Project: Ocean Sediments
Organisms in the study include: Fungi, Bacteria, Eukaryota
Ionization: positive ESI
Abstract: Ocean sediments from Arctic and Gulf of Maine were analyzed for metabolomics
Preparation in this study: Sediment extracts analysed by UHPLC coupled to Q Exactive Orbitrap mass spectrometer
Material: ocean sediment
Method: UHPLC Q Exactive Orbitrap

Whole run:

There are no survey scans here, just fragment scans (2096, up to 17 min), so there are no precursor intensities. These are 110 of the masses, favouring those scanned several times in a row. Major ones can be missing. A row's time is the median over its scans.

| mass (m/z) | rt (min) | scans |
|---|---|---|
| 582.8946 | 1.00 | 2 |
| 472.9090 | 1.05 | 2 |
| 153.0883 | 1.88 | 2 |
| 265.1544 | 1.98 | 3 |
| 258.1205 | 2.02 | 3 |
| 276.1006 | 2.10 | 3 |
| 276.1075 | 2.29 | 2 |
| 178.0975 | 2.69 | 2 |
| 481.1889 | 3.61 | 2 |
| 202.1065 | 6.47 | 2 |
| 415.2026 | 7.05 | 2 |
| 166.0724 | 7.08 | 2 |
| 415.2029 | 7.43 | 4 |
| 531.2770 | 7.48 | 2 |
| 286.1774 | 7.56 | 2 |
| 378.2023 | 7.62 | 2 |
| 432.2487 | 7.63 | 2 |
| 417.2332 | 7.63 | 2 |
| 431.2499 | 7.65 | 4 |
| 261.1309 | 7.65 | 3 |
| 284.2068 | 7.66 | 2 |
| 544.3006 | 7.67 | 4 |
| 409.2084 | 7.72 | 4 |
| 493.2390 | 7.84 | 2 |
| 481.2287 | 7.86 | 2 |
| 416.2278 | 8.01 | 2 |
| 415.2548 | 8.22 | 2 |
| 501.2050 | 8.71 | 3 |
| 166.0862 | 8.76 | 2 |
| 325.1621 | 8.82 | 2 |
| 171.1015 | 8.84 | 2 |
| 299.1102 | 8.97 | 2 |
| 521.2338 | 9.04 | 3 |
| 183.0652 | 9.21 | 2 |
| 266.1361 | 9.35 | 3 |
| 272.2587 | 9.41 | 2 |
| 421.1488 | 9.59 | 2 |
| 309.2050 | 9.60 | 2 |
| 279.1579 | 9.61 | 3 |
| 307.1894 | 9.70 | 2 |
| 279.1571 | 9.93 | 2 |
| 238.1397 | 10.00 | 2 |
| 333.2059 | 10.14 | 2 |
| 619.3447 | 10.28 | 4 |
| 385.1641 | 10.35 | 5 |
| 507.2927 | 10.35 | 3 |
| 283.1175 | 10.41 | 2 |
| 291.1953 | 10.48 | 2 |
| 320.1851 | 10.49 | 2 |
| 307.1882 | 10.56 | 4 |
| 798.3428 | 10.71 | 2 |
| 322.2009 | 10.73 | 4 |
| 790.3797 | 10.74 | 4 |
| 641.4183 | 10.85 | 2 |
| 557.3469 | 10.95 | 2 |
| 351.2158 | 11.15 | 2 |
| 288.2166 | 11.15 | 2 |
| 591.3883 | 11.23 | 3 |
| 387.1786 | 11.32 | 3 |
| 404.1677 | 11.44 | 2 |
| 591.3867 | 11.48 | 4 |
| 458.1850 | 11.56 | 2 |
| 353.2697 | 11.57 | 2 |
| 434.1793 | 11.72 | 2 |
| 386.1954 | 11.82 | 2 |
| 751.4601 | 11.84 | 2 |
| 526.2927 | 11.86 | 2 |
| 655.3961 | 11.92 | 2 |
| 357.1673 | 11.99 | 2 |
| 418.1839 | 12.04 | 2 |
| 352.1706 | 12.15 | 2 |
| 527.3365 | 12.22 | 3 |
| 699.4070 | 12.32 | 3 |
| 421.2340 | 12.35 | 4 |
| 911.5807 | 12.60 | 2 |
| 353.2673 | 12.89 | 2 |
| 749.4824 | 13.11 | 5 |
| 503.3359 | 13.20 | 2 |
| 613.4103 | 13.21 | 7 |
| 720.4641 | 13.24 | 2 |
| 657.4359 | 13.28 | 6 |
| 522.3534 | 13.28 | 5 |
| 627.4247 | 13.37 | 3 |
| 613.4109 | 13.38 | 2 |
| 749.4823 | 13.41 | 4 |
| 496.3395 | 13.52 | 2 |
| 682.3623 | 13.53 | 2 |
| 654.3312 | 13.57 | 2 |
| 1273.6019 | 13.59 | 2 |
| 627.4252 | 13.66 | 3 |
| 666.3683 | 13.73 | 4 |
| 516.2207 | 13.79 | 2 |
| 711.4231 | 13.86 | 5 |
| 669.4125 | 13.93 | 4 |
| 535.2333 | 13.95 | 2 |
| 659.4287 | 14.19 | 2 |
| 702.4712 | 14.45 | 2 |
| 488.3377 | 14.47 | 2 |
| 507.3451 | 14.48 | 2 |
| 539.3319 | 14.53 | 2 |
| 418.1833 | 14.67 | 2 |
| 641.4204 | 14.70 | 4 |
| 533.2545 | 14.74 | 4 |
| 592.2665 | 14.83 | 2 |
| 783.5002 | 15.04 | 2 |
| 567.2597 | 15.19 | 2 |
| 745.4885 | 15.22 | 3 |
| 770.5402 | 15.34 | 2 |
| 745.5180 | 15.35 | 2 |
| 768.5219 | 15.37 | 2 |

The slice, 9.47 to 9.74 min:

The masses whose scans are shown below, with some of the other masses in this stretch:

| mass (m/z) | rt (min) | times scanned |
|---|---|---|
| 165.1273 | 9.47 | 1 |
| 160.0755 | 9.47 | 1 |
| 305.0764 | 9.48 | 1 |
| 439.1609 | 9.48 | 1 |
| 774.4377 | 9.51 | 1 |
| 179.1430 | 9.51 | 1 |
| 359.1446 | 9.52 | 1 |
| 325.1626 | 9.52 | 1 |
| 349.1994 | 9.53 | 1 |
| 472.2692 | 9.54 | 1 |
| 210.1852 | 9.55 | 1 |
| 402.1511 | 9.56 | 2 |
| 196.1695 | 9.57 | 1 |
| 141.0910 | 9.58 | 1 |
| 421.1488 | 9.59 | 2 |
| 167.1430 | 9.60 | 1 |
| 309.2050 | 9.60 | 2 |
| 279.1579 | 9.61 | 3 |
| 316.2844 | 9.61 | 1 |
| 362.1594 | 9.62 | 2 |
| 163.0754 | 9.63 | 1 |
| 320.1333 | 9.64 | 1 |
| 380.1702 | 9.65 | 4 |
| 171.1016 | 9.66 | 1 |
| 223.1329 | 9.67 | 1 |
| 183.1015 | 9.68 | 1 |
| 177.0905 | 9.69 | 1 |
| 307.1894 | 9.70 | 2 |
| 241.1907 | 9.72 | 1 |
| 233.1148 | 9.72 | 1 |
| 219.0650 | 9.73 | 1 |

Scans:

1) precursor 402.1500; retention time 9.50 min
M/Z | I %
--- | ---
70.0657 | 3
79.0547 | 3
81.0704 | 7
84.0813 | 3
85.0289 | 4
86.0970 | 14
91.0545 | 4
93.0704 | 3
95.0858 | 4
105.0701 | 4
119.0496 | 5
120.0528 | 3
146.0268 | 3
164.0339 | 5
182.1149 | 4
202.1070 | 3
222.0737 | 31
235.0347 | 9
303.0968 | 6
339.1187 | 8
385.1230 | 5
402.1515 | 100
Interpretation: By mass alone: 105.0701 C8H9+, 95.0858 C7H11+, 93.0704 C7H9+, 91.0545 C7H7+, 86.0970 C5H12N+, 85.0289 C4H5O2+, 84.0813 C5H10N+, 81.0704 C6H9+, 79.0547 C6H7+, 70.0657 C4H8N+. Commonly read as 86.0970 (leucine or isoleucine immonium), though other structures fit.

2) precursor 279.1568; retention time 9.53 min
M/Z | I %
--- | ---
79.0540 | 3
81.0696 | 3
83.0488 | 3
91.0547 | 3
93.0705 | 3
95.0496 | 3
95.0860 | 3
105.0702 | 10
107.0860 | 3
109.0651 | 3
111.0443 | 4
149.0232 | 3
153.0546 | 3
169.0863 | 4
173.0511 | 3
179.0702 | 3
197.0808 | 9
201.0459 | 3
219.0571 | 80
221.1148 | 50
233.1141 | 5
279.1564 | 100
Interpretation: Ion C14H24NaO4+, likely [M+Na]+ of C14H24O4; structure open.

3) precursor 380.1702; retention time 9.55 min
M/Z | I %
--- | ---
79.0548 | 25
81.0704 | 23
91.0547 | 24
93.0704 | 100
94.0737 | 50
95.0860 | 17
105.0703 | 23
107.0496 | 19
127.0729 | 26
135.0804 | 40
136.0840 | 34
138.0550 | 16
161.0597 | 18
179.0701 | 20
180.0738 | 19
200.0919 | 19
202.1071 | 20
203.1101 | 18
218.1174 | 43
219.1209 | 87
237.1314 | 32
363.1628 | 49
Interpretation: Tentative composition C19H26NO7+. Estimated probability 0.77.
Peak formulas, by exact mass:
  79.0548 C6H7+
  81.0704 C6H9+
  91.0547 C7H7+
  93.0704 C7H9+
  95.0860 C7H11+
  105.0703 C8H9+
  107.0496 C7H7O+
  135.0804 C9H11O+
  138.0550 C7H8NO2+
  161.0597 C10H9O2+
  179.0701 C10H11O3+
  200.0919 C9H14NO4+ (C10H12O3 lost)
  202.1071 C9H16NO4+ (C10H10O3 lost)
  218.1174 C13H16NO2+ (C6H10O5 lost)

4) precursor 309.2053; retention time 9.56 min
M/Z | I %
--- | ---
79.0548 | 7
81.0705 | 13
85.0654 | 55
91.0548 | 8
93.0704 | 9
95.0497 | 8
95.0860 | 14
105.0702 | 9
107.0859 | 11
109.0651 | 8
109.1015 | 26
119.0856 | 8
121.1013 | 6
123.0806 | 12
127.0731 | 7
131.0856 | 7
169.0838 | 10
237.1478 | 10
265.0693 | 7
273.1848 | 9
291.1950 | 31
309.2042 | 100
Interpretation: Mass differences fit H2O to 291.1950, 2 H2O to 273.1848. By mass alone: 131.0856 C10H11+, 123.0806 C8H11O+, 121.1013 C9H13+, 119.0856 C9H11+, 109.1015 C8H13+, 109.0651 C7H9O+, 107.0859 C8H11+, 105.0702 C8H9+, 95.0860 C7H11+, 95.0497 C6H7O+, 93.0704 C7H9+, 91.0548 C7H7+, 85.0654 C5H9O+, 81.0705 C6H9+, 79.0548 C6H7+.

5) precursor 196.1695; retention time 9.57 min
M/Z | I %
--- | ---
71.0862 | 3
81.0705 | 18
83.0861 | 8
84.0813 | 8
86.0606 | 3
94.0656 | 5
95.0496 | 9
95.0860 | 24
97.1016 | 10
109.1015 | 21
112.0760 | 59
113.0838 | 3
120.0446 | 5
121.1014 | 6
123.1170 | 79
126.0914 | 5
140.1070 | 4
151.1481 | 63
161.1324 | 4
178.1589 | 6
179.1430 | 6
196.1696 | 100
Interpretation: Composition C12H22NO+; not identified further. Estimated probability 1.00.
Peak formulas, by exact mass:
  81.0705 C6H9+ (C6H13NO lost)
  83.0861 C6H11+ (C6H11NO lost)
  84.0813 C5H10N+ (C7H12O lost)
  94.0656 C6H8N+ (C6H14O lost)
  95.0496 C6H7O+ (C6H15N lost)
  95.0860 C7H11+ (C5H11NO lost)
  97.1016 C7H13+ (C5H9NO lost)
  109.1015 C8H13+ (C4H9NO lost)
  112.0760 C6H10NO+ (C6H12 lost)
  121.1014 C9H13+ (C3H9NO lost)
  123.1170 C9H15+ (C3H7NO lost)
  126.0914 C7H12NO+ (C5H10 lost)
  140.1070 C8H14NO+ (C4H8 lost)
  151.1481 C11H19+ (CH3NO lost)
  161.1324 C12H17+ (H2O + NH3 lost)
  178.1589 C12H20N+ (H2O lost)
  179.1430 C12H19O+ (NH3 lost)
  196.1696 C12H22NO+ precursor

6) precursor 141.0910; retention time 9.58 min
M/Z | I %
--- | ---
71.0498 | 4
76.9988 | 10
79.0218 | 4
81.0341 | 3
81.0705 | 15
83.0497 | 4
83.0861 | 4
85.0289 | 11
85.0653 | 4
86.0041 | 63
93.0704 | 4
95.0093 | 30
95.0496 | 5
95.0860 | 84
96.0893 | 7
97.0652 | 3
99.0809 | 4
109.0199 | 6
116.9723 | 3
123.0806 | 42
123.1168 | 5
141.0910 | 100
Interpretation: Ion C8H13O2+, likely [M+H]+ of C8H12O2; structure open. Estimated probability 0.86.
Peak formulas, by exact mass:
  71.0498 C4H7O+ (C4H6O lost)
  81.0705 C6H9+ (C2H4O2 lost)
  83.0497 C5H7O+ (C3H6O lost)
  83.0861 C6H11+ (C2H2O2 lost)
  85.0289 C4H5O2+ (C4H8 lost)
  85.0653 C5H9O+ (C3H4O lost)
  93.0704 C7H9+ (CH4O2 lost)
  95.0496 C6H7O+ (C2H6O lost)
  95.0860 C7H11+ (CH2O2 lost)
  99.0809 C6H11O+ (C2H2O lost)
  123.0806 C8H11O+ (H2O lost)
  141.0910 C8H13O2+ precursor

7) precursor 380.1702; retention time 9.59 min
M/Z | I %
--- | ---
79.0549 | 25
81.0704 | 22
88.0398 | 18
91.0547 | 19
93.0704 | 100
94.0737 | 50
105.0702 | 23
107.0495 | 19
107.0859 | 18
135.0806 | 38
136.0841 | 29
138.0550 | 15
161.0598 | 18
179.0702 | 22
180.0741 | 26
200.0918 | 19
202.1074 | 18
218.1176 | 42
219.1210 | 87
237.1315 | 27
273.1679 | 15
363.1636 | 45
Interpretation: Tentative composition C19H26NO7+. Estimated probability 0.77.
Peak formulas, by exact mass:
  79.0549 C6H7+
  81.0704 C6H9+
  88.0398 C3H6NO2+
  91.0547 C7H7+
  93.0704 C7H9+
  105.0702 C8H9+
  107.0495 C7H7O+
  107.0859 C8H11+
  135.0806 C9H11O+
  138.0550 C7H8NO2+
  161.0598 C10H9O2+
  179.0702 C10H11O3+
  200.0918 C9H14NO4+ (C10H12O3 lost)
  202.1074 C9H16NO4+ (C10H10O3 lost)
  218.1176 C13H16NO2+ (C6H10O5 lost)

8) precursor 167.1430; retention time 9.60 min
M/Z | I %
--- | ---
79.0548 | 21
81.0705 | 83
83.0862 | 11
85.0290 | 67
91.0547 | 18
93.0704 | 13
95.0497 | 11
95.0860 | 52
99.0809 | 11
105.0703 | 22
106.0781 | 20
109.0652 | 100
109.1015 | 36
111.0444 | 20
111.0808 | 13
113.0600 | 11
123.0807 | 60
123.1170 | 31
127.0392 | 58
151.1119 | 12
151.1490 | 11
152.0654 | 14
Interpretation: Ion C11H19O+, likely [M+H]+ of C11H18O; structure open. Estimated probability 0.81.
Structure candidates for C11H18O [M+H]+, most likely first:
  2-(4-methylcyclohex-3-en-1-yl)but-3-en-2-ol, C=CC(C)(O)C1CC=C(C)CC1 (7%)
  3-[(1S)-4-methylcyclohex-3-en-1-yl]but-2-en-1-ol, CC1=CCC(C(C)=CCO)CC1 (4%)
  Nopol, CC1(C)C2CC=C(CCO)C1C2 (4%)
  other (85%)
Peak formulas, by exact mass:
  79.0548 C6H7+ (C5H12O lost)
  81.0705 C6H9+ (C5H10O lost)
  83.0862 C6H11+ (C5H8O lost)
  91.0547 C7H7+
  93.0704 C7H9+ (C4H10O lost)
  95.0497 C6H7O+ (C5H12 lost)
  95.0860 C7H11+ (C4H8O lost)
  99.0809 C6H11O+ (C5H8 lost)
  105.0703 C8H9+
  106.0781 C8H10+•
  109.0652 C7H9O+ (C4H10 lost)
  109.1015 C8H13+ (C3H6O lost)
  111.0808 C7H11O+ (C4H8 lost)
  123.0807 C8H11O+ (C3H8 lost)
  123.1170 C9H15+ (C2H4O lost)
  151.1119 C10H15O+ (CH4 lost)

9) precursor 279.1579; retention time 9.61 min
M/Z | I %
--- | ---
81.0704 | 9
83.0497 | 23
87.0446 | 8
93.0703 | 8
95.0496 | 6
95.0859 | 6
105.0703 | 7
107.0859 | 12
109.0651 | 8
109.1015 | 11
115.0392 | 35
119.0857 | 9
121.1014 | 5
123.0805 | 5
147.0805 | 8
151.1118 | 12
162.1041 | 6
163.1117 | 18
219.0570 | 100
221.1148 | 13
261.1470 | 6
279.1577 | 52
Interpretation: Ion C14H24NaO4+, likely [M+Na]+ of C14H24O4; structure open. Estimated probability 0.77.
Peak formulas, by exact mass:
  81.0704 C6H9+ (C8H15NaO4 lost)
  83.0497 C5H7O+ (C9H17NaO3 lost)
  87.0446 C4H7O2+ (C10H17NaO2 lost)
  93.0703 C7H9+ (C7H15NaO4 lost)
  95.0496 C6H7O+ (C8H17NaO3 lost)
  95.0859 C7H11+ (C7H13NaO4 lost)
  105.0703 C8H9+
  107.0859 C8H11+ (C6H13NaO4 lost)
  109.0651 C7H9O+ (C7H15NaO3 lost)
  109.1015 C8H13+ (C6H11NaO4 lost)
  115.0392 C5H7O3+ (C9H17NaO lost)
  119.0857 C9H11+
  121.1014 C9H13+ (C5H11NaO4 lost)
  123.0805 C8H11O+ (C6H13NaO3 lost)
  147.0805 C10H11O+
  151.1118 C10H15O+ (C4H9NaO3 lost)
  163.1117 C11H15O+
  221.1148 C11H18NaO3+ (C3H6O lost)
  261.1470 C14H22NaO3+ (H2O lost)
  279.1577 C14H24NaO4+ precursor

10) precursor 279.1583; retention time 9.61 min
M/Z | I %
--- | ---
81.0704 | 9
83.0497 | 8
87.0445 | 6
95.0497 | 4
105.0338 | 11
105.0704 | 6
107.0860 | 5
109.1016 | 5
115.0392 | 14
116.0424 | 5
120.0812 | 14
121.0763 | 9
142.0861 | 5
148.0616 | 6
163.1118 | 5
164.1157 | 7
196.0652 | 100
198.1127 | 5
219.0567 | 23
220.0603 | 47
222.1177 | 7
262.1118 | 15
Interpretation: By mass alone: 121.0763 C7H9N2+, 120.0812 C8H10N+, 115.0392 C5H7O3+, 105.0704 C8H9+, 87.0445 C4H7O2+, 83.0497 C5H7O+, 81.0704 C6H9+.

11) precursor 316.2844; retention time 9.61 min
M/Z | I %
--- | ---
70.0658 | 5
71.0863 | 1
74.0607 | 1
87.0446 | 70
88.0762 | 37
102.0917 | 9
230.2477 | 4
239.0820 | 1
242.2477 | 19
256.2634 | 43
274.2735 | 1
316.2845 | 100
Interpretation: [M+H]+ of C18H37NO3; a weak lead is 2-[dodecyl(2-hydroxyethyl)amino]ethyl acetate, CCCCCCCCCCCCN(CCO)CCOC(C)=O or something close to it. Estimated probability 0.57.
Peak formulas, by exact mass:
  70.0658 C4H8N+
  87.0446 C4H7O2+
  88.0762 C4H10NO+
  102.0917 C5H12NO+
  230.2477 C14H32NO+ (C4H6O2 lost)
  242.2477 C15H32NO+ (C3H6O2 lost)
  256.2634 C16H34NO+ (C2H4O2 lost)
  316.2845 C18H38NO3+ precursor

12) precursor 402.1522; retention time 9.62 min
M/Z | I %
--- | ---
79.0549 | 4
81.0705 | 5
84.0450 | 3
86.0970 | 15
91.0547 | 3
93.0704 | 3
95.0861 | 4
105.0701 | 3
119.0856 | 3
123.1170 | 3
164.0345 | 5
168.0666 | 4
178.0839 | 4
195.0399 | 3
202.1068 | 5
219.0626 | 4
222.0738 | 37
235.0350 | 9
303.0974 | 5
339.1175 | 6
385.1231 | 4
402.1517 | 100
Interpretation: Tentative composition C19H25NNaO7+. This ion alone may not settle the call. Estimated probability 0.73.
Peak formulas, by exact mass:
  79.0549 C6H7+
  81.0705 C6H9+
  84.0450 C4H6NO+
  86.0970 C5H12N+
  91.0547 C7H7+
  93.0704 C7H9+
  95.0861 C7H11+
  105.0701 C8H9+
  119.0856 C9H11+
  123.1170 C9H15+
  164.0345 C8H6NO3+
  168.0666 C8H10NO3+
  178.0839 C8H13NNaO2+
  219.0626 C10H12NaO4+ (C9H13NO3 lost)
  222.0738 C9H13NNaO4+ (C10H12O3 lost)
  402.1517 C19H25NNaO7+ precursor

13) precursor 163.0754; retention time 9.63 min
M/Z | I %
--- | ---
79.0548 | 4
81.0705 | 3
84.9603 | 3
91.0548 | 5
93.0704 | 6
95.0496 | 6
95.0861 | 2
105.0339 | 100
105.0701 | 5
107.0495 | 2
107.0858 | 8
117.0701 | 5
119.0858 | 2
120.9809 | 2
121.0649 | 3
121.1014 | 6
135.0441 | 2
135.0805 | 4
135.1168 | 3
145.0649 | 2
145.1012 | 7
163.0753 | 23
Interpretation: Composition C10H11O2+; not identified further. Estimated probability 1.00.
Peak formulas, by exact mass:
  91.0548 C7H7+ (C3H4O2 lost)
  93.0704 C7H9+ (C3H2O2 lost)
  95.0496 C6H7O+ (C4H4O lost)
  105.0339 C7H5O+ (C3H6O lost)
  105.0701 C8H9+ (C2H2O2 lost)
  107.0858 C8H11+ (C2O2 lost)
  117.0701 C9H9+ (CH2O2 lost)
  135.0805 C9H11O+ (CO lost)
  163.0753 C10H11O2+ precursor

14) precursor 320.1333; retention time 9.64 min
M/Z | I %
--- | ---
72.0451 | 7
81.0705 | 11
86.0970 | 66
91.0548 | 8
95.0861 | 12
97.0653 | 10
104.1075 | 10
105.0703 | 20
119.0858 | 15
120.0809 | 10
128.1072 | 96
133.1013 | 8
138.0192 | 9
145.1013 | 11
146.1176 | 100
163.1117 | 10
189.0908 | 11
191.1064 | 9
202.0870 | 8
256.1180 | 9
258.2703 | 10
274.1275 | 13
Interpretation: Tentative composition C13H22NO8+. Estimated probability 0.51.
Peak formulas, by exact mass:
  72.0451 C3H6NO+
  81.0705 C6H9+
  86.0970 C5H12N+
  91.0548 C7H7+
  95.0861 C7H11+
  97.0653 C6H9O+
  104.1075 C5H14NO+
  105.0703 C8H9+
  119.0858 C9H11+
  120.0809 C8H10N+
  128.1072 C7H14NO+ (C6H8O7 lost)
  133.1013 C10H13+ (C3H9NO8 lost)
  138.0192 C6H4NO3+
  145.1013 C11H13+
  146.1176 C7H16NO2+ (C6H6O6 lost)
  163.1117 C11H15O+ (C2H7NO7 lost)
  189.0908 C12H13O2+
  191.1064 C12H15O2+
  202.0870 C12H12NO2+
  256.1180 C12H18NO5+ (CH2O2 + H2O lost)

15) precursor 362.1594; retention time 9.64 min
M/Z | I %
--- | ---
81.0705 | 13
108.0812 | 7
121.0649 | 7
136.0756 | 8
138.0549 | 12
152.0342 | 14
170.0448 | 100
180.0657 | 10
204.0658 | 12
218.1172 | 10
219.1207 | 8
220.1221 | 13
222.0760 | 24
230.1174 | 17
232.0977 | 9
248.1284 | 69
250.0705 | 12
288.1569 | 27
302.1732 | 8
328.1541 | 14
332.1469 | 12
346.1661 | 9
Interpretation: Composition C19H24NO6+; not identified further. Estimated probability 0.93.
Peak formulas, by exact mass:
  81.0705 C6H9+
  108.0812 C7H10N+
  121.0649 C8H9O+
  136.0756 C8H10NO+
  138.0549 C7H8NO2+
  152.0342 C7H6NO3+
  170.0448 C7H8NO4+ (C12H16O2 lost)
  180.0657 C9H10NO3+ (C10H14O3 lost)
  204.0658 C11H10NO3+ (C8H14O3 lost)
  218.1172 C13H16NO2+ (C6H8O4 lost)
  222.0760 C11H12NO4+ (C8H12O2 lost)
  230.1174 C14H16NO2+ (C5H8O4 lost)
  232.0977 C13H14NO3+ (C6H10O3 lost)
  248.1284 C14H18NO3+ (C5H6O3 lost)

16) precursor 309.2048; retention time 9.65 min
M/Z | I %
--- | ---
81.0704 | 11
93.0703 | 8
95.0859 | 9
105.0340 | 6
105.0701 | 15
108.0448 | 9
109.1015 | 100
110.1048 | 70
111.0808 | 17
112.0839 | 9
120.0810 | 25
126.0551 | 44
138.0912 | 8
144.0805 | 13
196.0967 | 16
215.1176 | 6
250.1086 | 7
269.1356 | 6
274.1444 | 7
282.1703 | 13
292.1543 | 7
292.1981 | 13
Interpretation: By mass alone: 120.0810 C8H10N+, 111.0808 C7H11O+, 109.1015 C8H13+, 108.0448 C6H6NO+, 105.0701 C8H9+, 95.0859 C7H11+, 93.0703 C7H9+, 81.0704 C6H9+. Commonly read as 120.0810 (phenylalanine immonium), though other structures fit.

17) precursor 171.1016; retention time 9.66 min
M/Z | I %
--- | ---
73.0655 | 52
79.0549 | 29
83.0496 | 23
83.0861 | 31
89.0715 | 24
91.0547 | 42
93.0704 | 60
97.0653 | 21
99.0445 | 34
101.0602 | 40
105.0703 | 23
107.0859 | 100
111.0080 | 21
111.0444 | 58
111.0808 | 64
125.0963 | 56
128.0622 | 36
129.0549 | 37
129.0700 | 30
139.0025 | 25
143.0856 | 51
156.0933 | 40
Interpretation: Composition C9H15O3+; not identified further. Estimated probability 0.99.
Peak formulas, by exact mass:
  73.0655 C4H9O+ (C5H6O2 lost)
  79.0549 C6H7+ (C3H8O3 lost)
  83.0496 C5H7O+ (C4H8O2 lost)
  83.0861 C6H11+ (C3H4O3 lost)
  91.0547 C7H7+
  93.0704 C7H9+ (C2H6O3 lost)
  97.0653 C6H9O+ (C3H6O2 lost)
  99.0445 C5H7O2+ (C4H8O lost)
  101.0602 C5H9O2+ (C4H6O lost)
  105.0703 C8H9+
  107.0859 C8H11+ (CH2O2 + H2O lost)
  111.0444 C6H7O2+ (C3H8O lost)
  111.0808 C7H11O+ (C2H4O2 lost)
  125.0963 C8H13O+ (CH2O2 lost)
  129.0549 C6H9O3+ (C3H6 lost)

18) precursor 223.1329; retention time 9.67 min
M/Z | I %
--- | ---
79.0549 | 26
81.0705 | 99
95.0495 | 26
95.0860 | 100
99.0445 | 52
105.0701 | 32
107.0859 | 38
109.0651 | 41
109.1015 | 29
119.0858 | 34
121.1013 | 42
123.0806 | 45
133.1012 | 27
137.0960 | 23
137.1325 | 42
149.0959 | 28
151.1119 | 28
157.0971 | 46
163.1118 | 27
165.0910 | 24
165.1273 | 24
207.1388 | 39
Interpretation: Composition C13H19O3+; not identified further. Estimated probability 1.00.
Peak formulas, by exact mass:
  79.0549 C6H7+ (C7H12O3 lost)
  81.0705 C6H9+ (C7H10O3 lost)
  95.0495 C6H7O+ (C7H12O2 lost)
  95.0860 C7H11+ (C6H8O3 lost)
  99.0445 C5H7O2+ (C8H12O lost)
  105.0701 C8H9+ (C5H10O3 lost)
  107.0859 C8H11+ (C5H8O3 lost)
  109.0651 C7H9O+ (C6H10O2 lost)
  109.1015 C8H13+ (C5H6O3 lost)
  119.0858 C9H11+ (C4H8O3 lost)
  121.1013 C9H13+ (C4H6O3 lost)
  123.0806 C8H11O+ (C5H8O2 lost)
  133.1012 C10H13+ (C3H6O3 lost)
  137.0960 C9H13O+ (C4H6O2 lost)
  137.1325 C10H17+ (C3H2O3 lost)
  149.0959 C10H13O+ (C3H6O2 lost)
  151.1119 C10H15O+ (C3H4O2 lost)
  163.1118 C11H15O+ (C2H4O2 lost)
  165.0910 C10H13O2+ (C3H6O lost)
  165.1273 C11H17O+ (C2H2O2 lost)

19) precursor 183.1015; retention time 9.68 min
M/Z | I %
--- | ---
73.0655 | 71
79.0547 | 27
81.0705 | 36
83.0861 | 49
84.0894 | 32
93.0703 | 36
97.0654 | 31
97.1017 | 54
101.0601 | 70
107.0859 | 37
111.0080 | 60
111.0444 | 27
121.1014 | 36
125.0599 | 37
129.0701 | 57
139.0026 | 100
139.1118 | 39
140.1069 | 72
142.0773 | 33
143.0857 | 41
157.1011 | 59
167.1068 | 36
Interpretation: Composition C10H15O3+; not identified further. Estimated probability 0.99.
Peak formulas, by exact mass:
  73.0655 C4H9O+ (C6H6O2 lost)
  79.0547 C6H7+ (C4H8O3 lost)
  81.0705 C6H9+ (C4H6O3 lost)
  83.0861 C6H11+ (C4H4O3 lost)
  93.0703 C7H9+ (C3H6O3 lost)
  97.0654 C6H9O+ (C4H6O2 lost)
  97.1017 C7H13+ (C3H2O3 lost)
  101.0601 C5H9O2+ (C5H6O lost)
  107.0859 C8H11+ (C2H4O3 lost)
  111.0080 C5H3O3+ (C5H12 lost)
  111.0444 C6H7O2+ (C4H8O lost)
  121.1014 C9H13+ (CH2O3 lost)
  125.0599 C7H9O2+ (C3H6O lost)
  129.0701 C10H9+ (3 H2O lost)
  139.1118 C9H15O+ (CO2 lost)

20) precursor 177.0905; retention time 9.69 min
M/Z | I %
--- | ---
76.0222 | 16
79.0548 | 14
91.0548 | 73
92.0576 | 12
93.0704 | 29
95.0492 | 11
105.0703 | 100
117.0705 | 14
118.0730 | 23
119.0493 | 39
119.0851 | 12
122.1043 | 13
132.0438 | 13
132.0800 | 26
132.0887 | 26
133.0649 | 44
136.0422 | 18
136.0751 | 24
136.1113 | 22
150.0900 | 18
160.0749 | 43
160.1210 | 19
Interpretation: Tentative composition C11H13O2+. Estimated probability 0.59.
Peak formulas, by exact mass:
  79.0548 C6H7+ (C5H6O2 lost)
  91.0548 C7H7+ (C4H6O2 lost)
  93.0704 C7H9+ (C4H4O2 lost)
  95.0492 C6H7O+ (C5H6O lost)
  105.0703 C8H9+ (C3H4O2 lost)
  117.0705 C9H9+ (C2H4O2 lost)
  119.0493 C8H7O+ (C3H6O lost)
  119.0851 C9H11+ (C2H2O2 lost)
  133.0649 C9H9O+ (C2H4O lost)

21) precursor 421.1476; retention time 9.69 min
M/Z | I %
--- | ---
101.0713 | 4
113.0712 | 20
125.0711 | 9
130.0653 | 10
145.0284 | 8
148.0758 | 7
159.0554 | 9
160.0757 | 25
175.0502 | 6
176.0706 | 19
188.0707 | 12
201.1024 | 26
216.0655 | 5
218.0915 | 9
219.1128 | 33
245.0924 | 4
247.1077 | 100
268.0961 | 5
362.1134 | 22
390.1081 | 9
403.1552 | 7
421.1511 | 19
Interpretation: By mass alone: 160.0757 C10H10NO+, 130.0653 C9H8N+, 125.0711 C6H9N2O+, 113.0712 C5H9N2O+.

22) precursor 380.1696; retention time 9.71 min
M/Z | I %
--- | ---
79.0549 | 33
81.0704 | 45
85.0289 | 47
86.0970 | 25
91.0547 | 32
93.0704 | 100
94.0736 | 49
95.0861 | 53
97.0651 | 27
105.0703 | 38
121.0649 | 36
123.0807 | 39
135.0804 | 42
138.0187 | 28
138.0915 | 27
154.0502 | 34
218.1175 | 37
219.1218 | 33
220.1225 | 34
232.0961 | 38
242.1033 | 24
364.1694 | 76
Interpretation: Ion C19H26NO7+, likely [M+H]+ of C19H25NO7; structure open. Estimated probability 0.85.
Peak formulas, by exact mass:
  79.0549 C6H7+
  81.0704 C6H9+
  85.0289 C4H5O2+
  86.0970 C5H12N+
  91.0547 C7H7+
  93.0704 C7H9+
  95.0861 C7H11+
  97.0651 C6H9O+
  105.0703 C8H9+
  121.0649 C8H9O+
  123.0807 C8H11O+
  135.0804 C9H11O+
  138.0187 C6H4NO3+
  138.0915 C8H12NO+
  154.0502 C7H8NO3+
  218.1175 C13H16NO2+ (C6H10O5 lost)
  242.1033 C11H16NO5+ (C8H10O2 lost)

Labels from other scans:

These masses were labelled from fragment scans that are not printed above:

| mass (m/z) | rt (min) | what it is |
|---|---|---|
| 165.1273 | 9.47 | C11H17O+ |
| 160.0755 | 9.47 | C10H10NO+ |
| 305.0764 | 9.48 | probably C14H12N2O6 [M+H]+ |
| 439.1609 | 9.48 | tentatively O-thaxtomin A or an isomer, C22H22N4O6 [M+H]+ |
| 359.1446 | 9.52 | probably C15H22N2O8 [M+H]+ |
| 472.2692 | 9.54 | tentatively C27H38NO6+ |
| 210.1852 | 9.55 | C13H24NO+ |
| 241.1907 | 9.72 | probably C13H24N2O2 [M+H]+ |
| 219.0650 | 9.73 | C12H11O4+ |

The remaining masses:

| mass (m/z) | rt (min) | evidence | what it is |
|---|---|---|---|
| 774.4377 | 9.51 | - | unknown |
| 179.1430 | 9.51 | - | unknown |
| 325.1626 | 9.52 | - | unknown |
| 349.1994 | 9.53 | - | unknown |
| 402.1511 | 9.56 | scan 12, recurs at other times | tentatively C19H25NNaO7+ (perhaps background, or a peak's tail) |
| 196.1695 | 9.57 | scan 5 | C12H22NO+ |
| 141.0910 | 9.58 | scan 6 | probably C8H12O2 [M+H]+ |
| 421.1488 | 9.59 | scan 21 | unknown |
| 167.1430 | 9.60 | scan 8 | probably C11H18O [M+H]+ |
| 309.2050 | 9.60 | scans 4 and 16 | unknown |
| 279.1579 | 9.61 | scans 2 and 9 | probably C14H24O4 [M+Na]+ |
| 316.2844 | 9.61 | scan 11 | tentatively 2-[dodecyl(2-hydroxyethyl)amino]ethyl acetate or an isomer, C18H37NO3 [M+H]+, usually a lab contaminant |
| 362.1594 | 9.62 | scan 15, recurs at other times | C19H24NO6+ (perhaps background, or a peak's tail) |
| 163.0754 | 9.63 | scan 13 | C10H11O2+ |
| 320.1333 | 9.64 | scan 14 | tentatively C13H22NO8+ |
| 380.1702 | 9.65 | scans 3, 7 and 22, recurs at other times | probably C19H25NO7 [M+H]+ (perhaps background, or a peak's tail) |
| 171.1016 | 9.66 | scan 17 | C9H15O3+ |
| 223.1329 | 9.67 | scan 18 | C13H19O3+ |
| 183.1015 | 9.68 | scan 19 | C10H15O3+ |
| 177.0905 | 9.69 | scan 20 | tentatively C11H13O2+ |
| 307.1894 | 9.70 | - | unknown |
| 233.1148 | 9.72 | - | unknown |